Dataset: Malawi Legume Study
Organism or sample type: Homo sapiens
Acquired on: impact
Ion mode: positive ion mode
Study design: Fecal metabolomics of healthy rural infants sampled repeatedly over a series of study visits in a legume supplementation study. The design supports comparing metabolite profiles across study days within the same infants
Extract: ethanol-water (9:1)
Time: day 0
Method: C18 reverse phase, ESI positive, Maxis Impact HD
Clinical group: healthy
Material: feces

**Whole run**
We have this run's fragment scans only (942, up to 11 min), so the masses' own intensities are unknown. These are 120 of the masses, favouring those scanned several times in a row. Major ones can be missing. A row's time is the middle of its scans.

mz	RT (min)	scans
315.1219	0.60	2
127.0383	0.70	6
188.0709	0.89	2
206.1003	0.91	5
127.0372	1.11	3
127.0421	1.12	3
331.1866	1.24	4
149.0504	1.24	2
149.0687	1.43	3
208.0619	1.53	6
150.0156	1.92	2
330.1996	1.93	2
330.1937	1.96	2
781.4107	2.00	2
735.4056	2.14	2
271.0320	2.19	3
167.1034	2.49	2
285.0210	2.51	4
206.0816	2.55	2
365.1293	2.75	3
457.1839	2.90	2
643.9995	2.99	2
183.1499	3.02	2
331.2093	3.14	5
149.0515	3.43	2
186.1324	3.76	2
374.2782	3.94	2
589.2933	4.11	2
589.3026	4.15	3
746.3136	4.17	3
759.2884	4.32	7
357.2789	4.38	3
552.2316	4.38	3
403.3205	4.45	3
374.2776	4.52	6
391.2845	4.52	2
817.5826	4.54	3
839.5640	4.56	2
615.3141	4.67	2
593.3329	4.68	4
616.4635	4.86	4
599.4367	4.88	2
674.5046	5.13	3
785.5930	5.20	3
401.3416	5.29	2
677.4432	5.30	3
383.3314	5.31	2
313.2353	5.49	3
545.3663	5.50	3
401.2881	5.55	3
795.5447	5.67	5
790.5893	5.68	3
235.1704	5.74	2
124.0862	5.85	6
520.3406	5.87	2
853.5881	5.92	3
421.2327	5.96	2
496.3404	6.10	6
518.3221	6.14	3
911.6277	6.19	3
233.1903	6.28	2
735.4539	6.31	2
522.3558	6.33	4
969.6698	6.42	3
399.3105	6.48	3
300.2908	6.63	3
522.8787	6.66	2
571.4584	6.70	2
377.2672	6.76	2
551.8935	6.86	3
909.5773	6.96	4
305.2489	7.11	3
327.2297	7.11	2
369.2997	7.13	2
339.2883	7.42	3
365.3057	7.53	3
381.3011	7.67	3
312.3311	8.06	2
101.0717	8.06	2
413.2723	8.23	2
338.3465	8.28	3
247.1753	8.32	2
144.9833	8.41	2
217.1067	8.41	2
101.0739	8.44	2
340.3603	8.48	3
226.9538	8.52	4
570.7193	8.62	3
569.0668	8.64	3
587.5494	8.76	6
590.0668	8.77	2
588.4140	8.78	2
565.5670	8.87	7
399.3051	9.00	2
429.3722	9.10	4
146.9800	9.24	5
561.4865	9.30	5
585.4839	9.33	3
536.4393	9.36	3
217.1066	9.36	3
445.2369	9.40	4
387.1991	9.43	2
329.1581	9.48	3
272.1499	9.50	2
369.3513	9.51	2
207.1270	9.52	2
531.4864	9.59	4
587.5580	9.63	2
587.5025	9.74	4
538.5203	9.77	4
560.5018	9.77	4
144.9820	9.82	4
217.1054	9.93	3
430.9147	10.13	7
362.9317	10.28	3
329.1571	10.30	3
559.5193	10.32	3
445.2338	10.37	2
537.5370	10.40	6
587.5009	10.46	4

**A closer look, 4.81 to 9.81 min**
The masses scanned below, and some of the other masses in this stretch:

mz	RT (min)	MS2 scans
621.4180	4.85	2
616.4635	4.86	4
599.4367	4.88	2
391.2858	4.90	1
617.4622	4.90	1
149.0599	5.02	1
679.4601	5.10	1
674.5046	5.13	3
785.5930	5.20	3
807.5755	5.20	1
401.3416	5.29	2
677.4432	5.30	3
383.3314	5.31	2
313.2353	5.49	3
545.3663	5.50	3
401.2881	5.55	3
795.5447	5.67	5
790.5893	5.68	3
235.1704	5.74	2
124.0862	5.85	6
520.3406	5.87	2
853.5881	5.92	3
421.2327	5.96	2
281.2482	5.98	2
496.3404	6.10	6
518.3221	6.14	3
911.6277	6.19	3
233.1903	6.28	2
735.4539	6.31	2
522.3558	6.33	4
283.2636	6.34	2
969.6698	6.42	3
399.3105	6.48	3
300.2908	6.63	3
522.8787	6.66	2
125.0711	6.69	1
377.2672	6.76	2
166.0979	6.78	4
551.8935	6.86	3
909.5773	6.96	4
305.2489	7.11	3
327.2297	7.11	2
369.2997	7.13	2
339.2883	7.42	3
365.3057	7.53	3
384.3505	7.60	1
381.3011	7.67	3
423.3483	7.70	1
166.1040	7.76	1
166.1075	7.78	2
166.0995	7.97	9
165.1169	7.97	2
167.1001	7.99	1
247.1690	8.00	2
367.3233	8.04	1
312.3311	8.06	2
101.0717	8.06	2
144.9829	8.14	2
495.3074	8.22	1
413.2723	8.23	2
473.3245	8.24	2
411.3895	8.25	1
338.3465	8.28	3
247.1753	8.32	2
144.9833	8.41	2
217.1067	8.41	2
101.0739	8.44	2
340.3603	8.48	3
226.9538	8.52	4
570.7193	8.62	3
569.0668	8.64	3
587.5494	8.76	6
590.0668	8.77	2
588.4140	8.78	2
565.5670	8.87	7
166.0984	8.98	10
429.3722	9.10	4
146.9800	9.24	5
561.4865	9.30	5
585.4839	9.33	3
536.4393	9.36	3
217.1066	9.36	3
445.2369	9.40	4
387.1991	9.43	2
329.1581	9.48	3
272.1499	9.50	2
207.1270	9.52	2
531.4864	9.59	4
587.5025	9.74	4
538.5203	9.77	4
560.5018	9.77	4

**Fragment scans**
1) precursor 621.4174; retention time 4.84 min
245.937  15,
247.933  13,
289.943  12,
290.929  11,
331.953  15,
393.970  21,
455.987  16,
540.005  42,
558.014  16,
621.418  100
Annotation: Ion formula C30H62NaO11+; adduct and structure open. Another ion of the same compound would help confirm this. Some main peaks are unassigned, so the spectrum may be mixed.

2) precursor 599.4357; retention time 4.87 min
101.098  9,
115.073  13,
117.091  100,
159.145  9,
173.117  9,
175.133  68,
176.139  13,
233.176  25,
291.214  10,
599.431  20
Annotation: Tentatively PPG (10), CC(O)COC(C)COC(C)COC(C)COC(C)COC(C)COC(C)COC(C)COC(C)COC(C)CO (C30H62O11, [M+H]+). (p = 0.70). Class: Organooxygen compounds.
Chance of each structure for C30H62O11 [M+H]+:
- 70% PPG (10), CC(O)COC(C)COC(C)COC(C)COC(C)COC(C)COC(C)COC(C)COC(C)COC(C)CO
- 17% CC(O)COC(C)COC(C)COC(C)COC(C)COCC(C)OCC(C)OCC(C)OCC(C)OCC(C)O
- 13% not listed
Assigned peaks:
- 117.091 C6H13O2+
- 173.117 C9H17O3+
- 175.133 C9H19O3+
- 233.176 C12H25O4+
- 599.431 C30H63O11+ (precursor)

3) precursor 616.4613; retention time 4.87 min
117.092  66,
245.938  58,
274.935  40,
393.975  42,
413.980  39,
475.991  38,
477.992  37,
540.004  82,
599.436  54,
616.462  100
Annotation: Comes out with scan 2, and together they fit one molecule, C30H62O11, as [M+H]+ there and [M+NH4]+ here. That would make the ion C30H66NO11+.

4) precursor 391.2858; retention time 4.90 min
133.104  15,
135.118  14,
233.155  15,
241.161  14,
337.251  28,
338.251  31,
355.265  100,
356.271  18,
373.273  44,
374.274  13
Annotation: Ion formula C24H39O4+; adduct and structure open. (p = 1.00). Class: Steroids and steroid derivatives.
Assigned peaks:
- 135.118 C10H15+
- 233.155 C15H21O2+
- 337.251 C24H33O+ (loss of 3 H2O)
- 355.265 C24H35O2+ (loss of 2 H2O)
- 373.273 C24H37O3+ (loss of H2O)

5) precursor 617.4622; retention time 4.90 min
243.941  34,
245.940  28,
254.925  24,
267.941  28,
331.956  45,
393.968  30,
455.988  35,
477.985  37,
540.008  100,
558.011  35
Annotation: Best ion formula, uncertain: C30H66NO11+. What was isolated is the M+1 isotope of that ion.

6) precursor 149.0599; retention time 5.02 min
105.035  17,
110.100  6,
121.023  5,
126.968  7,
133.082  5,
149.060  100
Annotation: Best ion formula, uncertain: C9H9O2+.

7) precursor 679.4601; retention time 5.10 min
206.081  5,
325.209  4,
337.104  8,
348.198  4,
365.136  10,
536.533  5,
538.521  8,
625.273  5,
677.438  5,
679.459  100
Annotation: Best ion formula, uncertain: C33H68NaO12+. Another ion of the same compound would help confirm this.

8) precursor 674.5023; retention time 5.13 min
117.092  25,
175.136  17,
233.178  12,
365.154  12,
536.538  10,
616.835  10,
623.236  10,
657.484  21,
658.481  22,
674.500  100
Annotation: Best ion formula, uncertain: C33H72NO12+. A better scan would help confirm this.

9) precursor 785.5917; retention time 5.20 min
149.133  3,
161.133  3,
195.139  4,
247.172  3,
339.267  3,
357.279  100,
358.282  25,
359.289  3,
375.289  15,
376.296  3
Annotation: Ion formula C48H81O8+; adduct and structure open. (p = 1.00). Class: Steroids and steroid derivatives.
Assigned peaks:
- 357.279 C24H37O2+
- 375.289 C24H39O3+

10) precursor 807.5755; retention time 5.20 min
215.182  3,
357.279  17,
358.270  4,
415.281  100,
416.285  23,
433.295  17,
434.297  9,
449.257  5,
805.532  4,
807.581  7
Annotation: Ion formula C48H80NaO8+; adduct and structure open. (p = 0.97). Class: Steroids and steroid derivatives.
Assigned peaks:
- 449.257 C25H37O7+
- 807.581 C48H80NaO8+ (precursor)

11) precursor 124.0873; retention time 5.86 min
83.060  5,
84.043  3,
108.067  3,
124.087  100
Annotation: Ion formula C6H10N3+; adduct and structure open. (p = 0.94).
Assigned peaks:
- 83.060 C4H7N2+ (loss of C2H3N)
- 124.087 C6H10N3+ (precursor)

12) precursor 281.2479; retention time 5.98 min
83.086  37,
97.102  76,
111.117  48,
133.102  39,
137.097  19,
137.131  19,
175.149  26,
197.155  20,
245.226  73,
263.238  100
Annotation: Ion formula C18H33O2+; adduct and structure open. (p = 1.00). Class: Fatty Acyls.
Assigned peaks:
- 83.086 C6H11+
- 97.102 C7H13+
- 111.117 C8H15+
- 133.102 C10H13+
- 137.097 C9H13O+
- 197.155 C12H21O2+ (loss of C6H12)
- 245.226 C18H29+ (loss of 2 H2O)
- 263.238 C18H31O+ (loss of H2O)

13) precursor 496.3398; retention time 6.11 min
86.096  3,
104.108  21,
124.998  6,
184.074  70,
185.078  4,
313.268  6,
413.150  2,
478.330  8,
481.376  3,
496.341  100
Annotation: lysophosphatidylcholine; LPC 16:0; C24H50NO7P; [M+H]+. The spectrum gives chain length, not branching or attachment site.
Assigned peaks:
- 104.108 C5H14NO+
- 478.330 C24H49NO6P+ (loss of H2O)
- 496.341 C24H51NO7P+ (precursor)

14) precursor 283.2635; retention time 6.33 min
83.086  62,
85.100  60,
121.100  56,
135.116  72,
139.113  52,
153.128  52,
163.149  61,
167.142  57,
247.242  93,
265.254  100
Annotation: Ion formula C18H35O2+; adduct and structure open. (p = 1.00).
Assigned peaks:
- 83.086 C6H11+
- 85.100 C6H13+
- 121.100 C9H13+
- 135.116 C10H15+
- 139.113 C9H15O+
- 153.128 C10H17O+
- 167.142 C11H19O+
- 247.242 C18H31+ (loss of 2 H2O)
- 265.254 C18H33O+ (loss of H2O)

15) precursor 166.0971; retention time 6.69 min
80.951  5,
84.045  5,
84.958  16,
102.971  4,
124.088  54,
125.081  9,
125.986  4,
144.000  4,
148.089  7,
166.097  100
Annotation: Ion C8H12N3O+, likely [M+H]+ of C8H11N3O; structure open. (p = 0.95).
Assigned peaks:
- 84.045 C4H6NO+ (loss of C4H6N2)
- 124.088 C6H10N3+ (loss of C2H2O)
- 166.097 C8H12N3O+ (precursor)

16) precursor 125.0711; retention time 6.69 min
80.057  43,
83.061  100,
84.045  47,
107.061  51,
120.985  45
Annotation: Ion formula C6H9N2O+; adduct and structure open. (p = 0.97).
Assigned peaks:
- 83.061 C4H7N2+ (loss of C2H2O)
- 84.045 C4H6NO+ (loss of C2H3N)
- 107.061 C6H7N2+ (loss of H2O)

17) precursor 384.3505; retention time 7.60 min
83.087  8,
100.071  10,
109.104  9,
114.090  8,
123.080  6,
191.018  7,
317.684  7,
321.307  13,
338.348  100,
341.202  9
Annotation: Best ion formula, uncertain: C23H46NO3+. A better scan would help confirm this.

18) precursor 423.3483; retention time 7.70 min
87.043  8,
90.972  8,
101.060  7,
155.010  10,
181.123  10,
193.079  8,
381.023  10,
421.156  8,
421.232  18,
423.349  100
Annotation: Best ion formula, uncertain: C24H48NaO4+. Another ion of the same compound would help confirm this.

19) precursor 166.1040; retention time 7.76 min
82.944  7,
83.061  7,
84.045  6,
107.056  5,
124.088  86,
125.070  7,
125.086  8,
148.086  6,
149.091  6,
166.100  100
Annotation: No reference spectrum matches. Formula: undetermined.

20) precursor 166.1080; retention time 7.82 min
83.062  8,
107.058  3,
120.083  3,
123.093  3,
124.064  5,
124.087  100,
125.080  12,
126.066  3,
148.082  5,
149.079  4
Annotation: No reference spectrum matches. Formula: undetermined.

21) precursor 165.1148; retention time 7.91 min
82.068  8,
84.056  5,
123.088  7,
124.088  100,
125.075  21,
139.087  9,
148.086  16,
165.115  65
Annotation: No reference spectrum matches. Tentative formulas, best first: C8H13N4+ 0.77. Assuming C8H13N4+: peaks explained: 148.086 C8H10N3+, 124.088 C6H10N3+, 84.056 C3H6N3+.

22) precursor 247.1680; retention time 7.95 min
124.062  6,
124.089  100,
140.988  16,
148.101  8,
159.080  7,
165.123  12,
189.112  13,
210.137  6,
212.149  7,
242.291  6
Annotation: Best ion formula, uncertain: C16H23O2+. A better scan would help confirm this. (p = 0.85).
Assigned peaks:
- 159.080 C11H11O+ (loss of C5H12O)

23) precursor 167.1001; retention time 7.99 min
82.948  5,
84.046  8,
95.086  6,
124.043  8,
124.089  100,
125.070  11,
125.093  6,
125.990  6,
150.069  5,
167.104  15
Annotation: Best ion formula, uncertain: C8H12N3O+. What was isolated is the M+1 isotope of that ion.

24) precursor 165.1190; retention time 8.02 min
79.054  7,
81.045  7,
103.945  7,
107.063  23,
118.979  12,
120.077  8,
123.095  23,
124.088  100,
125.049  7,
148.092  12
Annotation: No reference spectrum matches. Formula: undetermined. Losses from the precursor: NH3 to 148.092.

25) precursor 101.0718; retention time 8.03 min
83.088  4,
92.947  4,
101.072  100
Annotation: Ion formula C4H9N2O+; adduct and structure open. A better scan would help confirm this.

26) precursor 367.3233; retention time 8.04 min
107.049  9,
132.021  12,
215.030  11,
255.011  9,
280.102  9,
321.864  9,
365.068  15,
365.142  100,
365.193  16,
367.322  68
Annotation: Best ion formula, uncertain: C23H43O3+. A better scan would help confirm this. Some main peaks are unassigned, so the spectrum may be mixed.

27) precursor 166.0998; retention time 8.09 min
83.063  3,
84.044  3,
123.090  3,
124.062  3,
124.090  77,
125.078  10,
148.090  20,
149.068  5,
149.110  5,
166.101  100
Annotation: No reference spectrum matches. Tentative formulas, best first: C6H17NO2P+ 0.08. Losses from the precursor: H2O to 148.090, C2H2O to 124.090.

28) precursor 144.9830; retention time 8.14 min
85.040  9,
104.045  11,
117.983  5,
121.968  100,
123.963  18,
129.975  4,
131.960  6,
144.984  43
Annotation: Best ion formula, uncertain: C2H7ClO3P+. A better scan would help confirm this. Some main peaks are unassigned, so the spectrum may be mixed.

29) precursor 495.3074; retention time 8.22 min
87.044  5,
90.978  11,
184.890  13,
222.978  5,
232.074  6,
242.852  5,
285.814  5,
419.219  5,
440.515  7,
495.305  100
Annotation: Best ion formula, uncertain: C29H44NaO5+. Another ion of the same compound would help confirm this.

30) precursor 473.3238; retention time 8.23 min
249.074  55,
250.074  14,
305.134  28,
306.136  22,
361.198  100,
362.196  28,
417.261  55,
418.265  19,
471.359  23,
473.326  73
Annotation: Best ion formula, uncertain: C29H45O5+. A better scan would help confirm this.

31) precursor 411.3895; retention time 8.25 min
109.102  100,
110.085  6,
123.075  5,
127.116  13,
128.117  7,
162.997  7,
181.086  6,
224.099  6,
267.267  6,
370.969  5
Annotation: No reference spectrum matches. Formula: undetermined. Low-mass fragments fit 128.117 C6H14N3+, 109.102 C8H13+.

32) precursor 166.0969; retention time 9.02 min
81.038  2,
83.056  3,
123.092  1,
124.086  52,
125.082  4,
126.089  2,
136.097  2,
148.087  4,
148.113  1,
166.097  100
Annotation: Ion C8H12N3O+, likely [M+H]+ of C8H11N3O; structure open. (p = 0.97).
Assigned peaks:
- 124.086 C6H10N3+ (loss of C2H2O)
- 148.087 C8H10N3+ (loss of H2O)
- 166.097 C8H12N3O+ (precursor)

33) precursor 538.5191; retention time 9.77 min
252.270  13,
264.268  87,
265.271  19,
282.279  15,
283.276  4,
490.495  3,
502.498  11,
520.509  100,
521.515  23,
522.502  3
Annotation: Level 3: Cer 18:1;O2/16:0 | C34H67NO3 | [M+H]+. Double-bond positions are not determined.
Assigned peaks:
- 252.270 C17H34N+
- 264.268 C18H34N+
- 282.279 C18H36NO+
- 502.498 C34H64NO+ (loss of 2 H2O)
- 520.509 C34H66NO2+ (loss of H2O)

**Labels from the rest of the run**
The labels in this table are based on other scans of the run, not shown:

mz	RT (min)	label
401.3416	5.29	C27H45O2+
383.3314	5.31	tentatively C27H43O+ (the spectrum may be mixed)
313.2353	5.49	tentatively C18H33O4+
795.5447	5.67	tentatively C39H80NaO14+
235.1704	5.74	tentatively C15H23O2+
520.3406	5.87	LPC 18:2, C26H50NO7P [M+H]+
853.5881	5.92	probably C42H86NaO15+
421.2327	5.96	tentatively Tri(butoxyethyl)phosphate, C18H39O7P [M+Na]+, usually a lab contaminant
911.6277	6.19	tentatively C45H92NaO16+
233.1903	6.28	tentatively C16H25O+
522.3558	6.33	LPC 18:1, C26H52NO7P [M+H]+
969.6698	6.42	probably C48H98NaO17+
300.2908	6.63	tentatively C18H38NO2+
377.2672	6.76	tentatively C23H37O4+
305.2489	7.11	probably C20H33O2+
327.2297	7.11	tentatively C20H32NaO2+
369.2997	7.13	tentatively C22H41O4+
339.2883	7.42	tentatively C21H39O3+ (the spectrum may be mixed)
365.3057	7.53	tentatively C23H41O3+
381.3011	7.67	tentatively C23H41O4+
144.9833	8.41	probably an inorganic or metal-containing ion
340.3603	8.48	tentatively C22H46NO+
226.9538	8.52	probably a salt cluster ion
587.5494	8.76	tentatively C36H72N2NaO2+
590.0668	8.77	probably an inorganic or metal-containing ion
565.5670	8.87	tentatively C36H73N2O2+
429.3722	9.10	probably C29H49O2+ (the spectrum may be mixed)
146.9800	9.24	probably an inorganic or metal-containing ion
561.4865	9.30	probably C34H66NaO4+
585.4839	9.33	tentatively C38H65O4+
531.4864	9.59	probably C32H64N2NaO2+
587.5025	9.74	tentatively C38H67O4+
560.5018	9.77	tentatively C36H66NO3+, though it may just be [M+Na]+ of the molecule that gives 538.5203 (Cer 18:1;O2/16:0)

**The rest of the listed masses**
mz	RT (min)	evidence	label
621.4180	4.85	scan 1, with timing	probably [M+Na]+ of the molecule that gives 599.4367 (tentatively PPG (10)), usually a lab contaminant
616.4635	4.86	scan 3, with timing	probably [M+NH4]+ of the molecule that gives 599.4367 (tentatively PPG (10)), usually a lab contaminant
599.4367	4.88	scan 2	tentatively PPG (10), C30H62O11 [M+H]+, usually a lab contaminant
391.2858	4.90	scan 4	C24H39O4+
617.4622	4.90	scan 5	perhaps an isotope peak of C30H66NO11+
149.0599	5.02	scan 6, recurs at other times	tentatively C9H9O2+ (perhaps background, or a peak's tail)
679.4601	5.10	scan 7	tentatively C33H68NaO12+
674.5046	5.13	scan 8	tentatively C33H72NO12+
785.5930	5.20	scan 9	C48H81O8+
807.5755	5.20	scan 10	C48H80NaO8+
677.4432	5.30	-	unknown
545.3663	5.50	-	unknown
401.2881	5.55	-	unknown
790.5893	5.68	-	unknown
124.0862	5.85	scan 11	C6H10N3+
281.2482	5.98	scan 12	C18H33O2+
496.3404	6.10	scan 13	LPC 16:0, C24H50NO7P [M+H]+
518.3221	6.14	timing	probably [M+Na]+ of the molecule that gives 496.3404 (LPC 16:0)
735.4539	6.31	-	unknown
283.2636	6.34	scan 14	C18H35O2+
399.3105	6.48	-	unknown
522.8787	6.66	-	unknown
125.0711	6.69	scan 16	C6H9N2O+
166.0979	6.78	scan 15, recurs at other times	probably C8H11N3O [M+H]+ (perhaps background, or a peak's tail)
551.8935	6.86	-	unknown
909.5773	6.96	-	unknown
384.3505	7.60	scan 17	tentatively C23H46NO3+
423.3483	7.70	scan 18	tentatively C24H48NaO4+
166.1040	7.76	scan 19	unknown
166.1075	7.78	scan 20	unknown
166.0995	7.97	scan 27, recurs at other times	unknown (perhaps background, or a peak's tail)
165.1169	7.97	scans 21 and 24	unknown
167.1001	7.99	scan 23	perhaps an isotope peak of C8H12N3O+
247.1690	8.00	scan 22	tentatively C16H23O2+
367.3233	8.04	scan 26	tentatively C23H43O3+ (the spectrum may be mixed)
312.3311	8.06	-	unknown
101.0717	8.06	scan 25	probably C4H9N2O+
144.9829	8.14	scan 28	tentatively C2H7ClO3P+ (the spectrum may be mixed)
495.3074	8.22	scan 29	tentatively C29H44NaO5+
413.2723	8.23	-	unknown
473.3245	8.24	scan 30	tentatively C29H45O5+
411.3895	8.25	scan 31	unknown
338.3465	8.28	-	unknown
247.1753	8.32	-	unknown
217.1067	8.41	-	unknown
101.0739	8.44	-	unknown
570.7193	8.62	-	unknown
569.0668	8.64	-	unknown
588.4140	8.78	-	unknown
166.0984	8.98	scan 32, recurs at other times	probably C8H11N3O [M+H]+ (perhaps background, or a peak's tail)
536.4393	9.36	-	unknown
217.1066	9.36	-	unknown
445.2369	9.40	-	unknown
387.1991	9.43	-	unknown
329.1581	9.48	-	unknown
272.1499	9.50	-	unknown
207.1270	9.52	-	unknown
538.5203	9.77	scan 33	Cer 18:1;O2/16:0, C34H67NO3 [M+H]+

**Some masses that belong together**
- At 4.88 min, 3 masses probably come from one molecule, tentatively PPG (10) (C30H62O11), usually a lab contaminant: 599.4367 [M+H]+, 621.4180 [M+Na]+ and 616.4635 [M+NH4]+.
- At 6.10 min, 2 masses probably come from one molecule, LPC 16:0 (C24H50NO7P): 496.3404 [M+H]+ and 518.3221 [M+Na]+.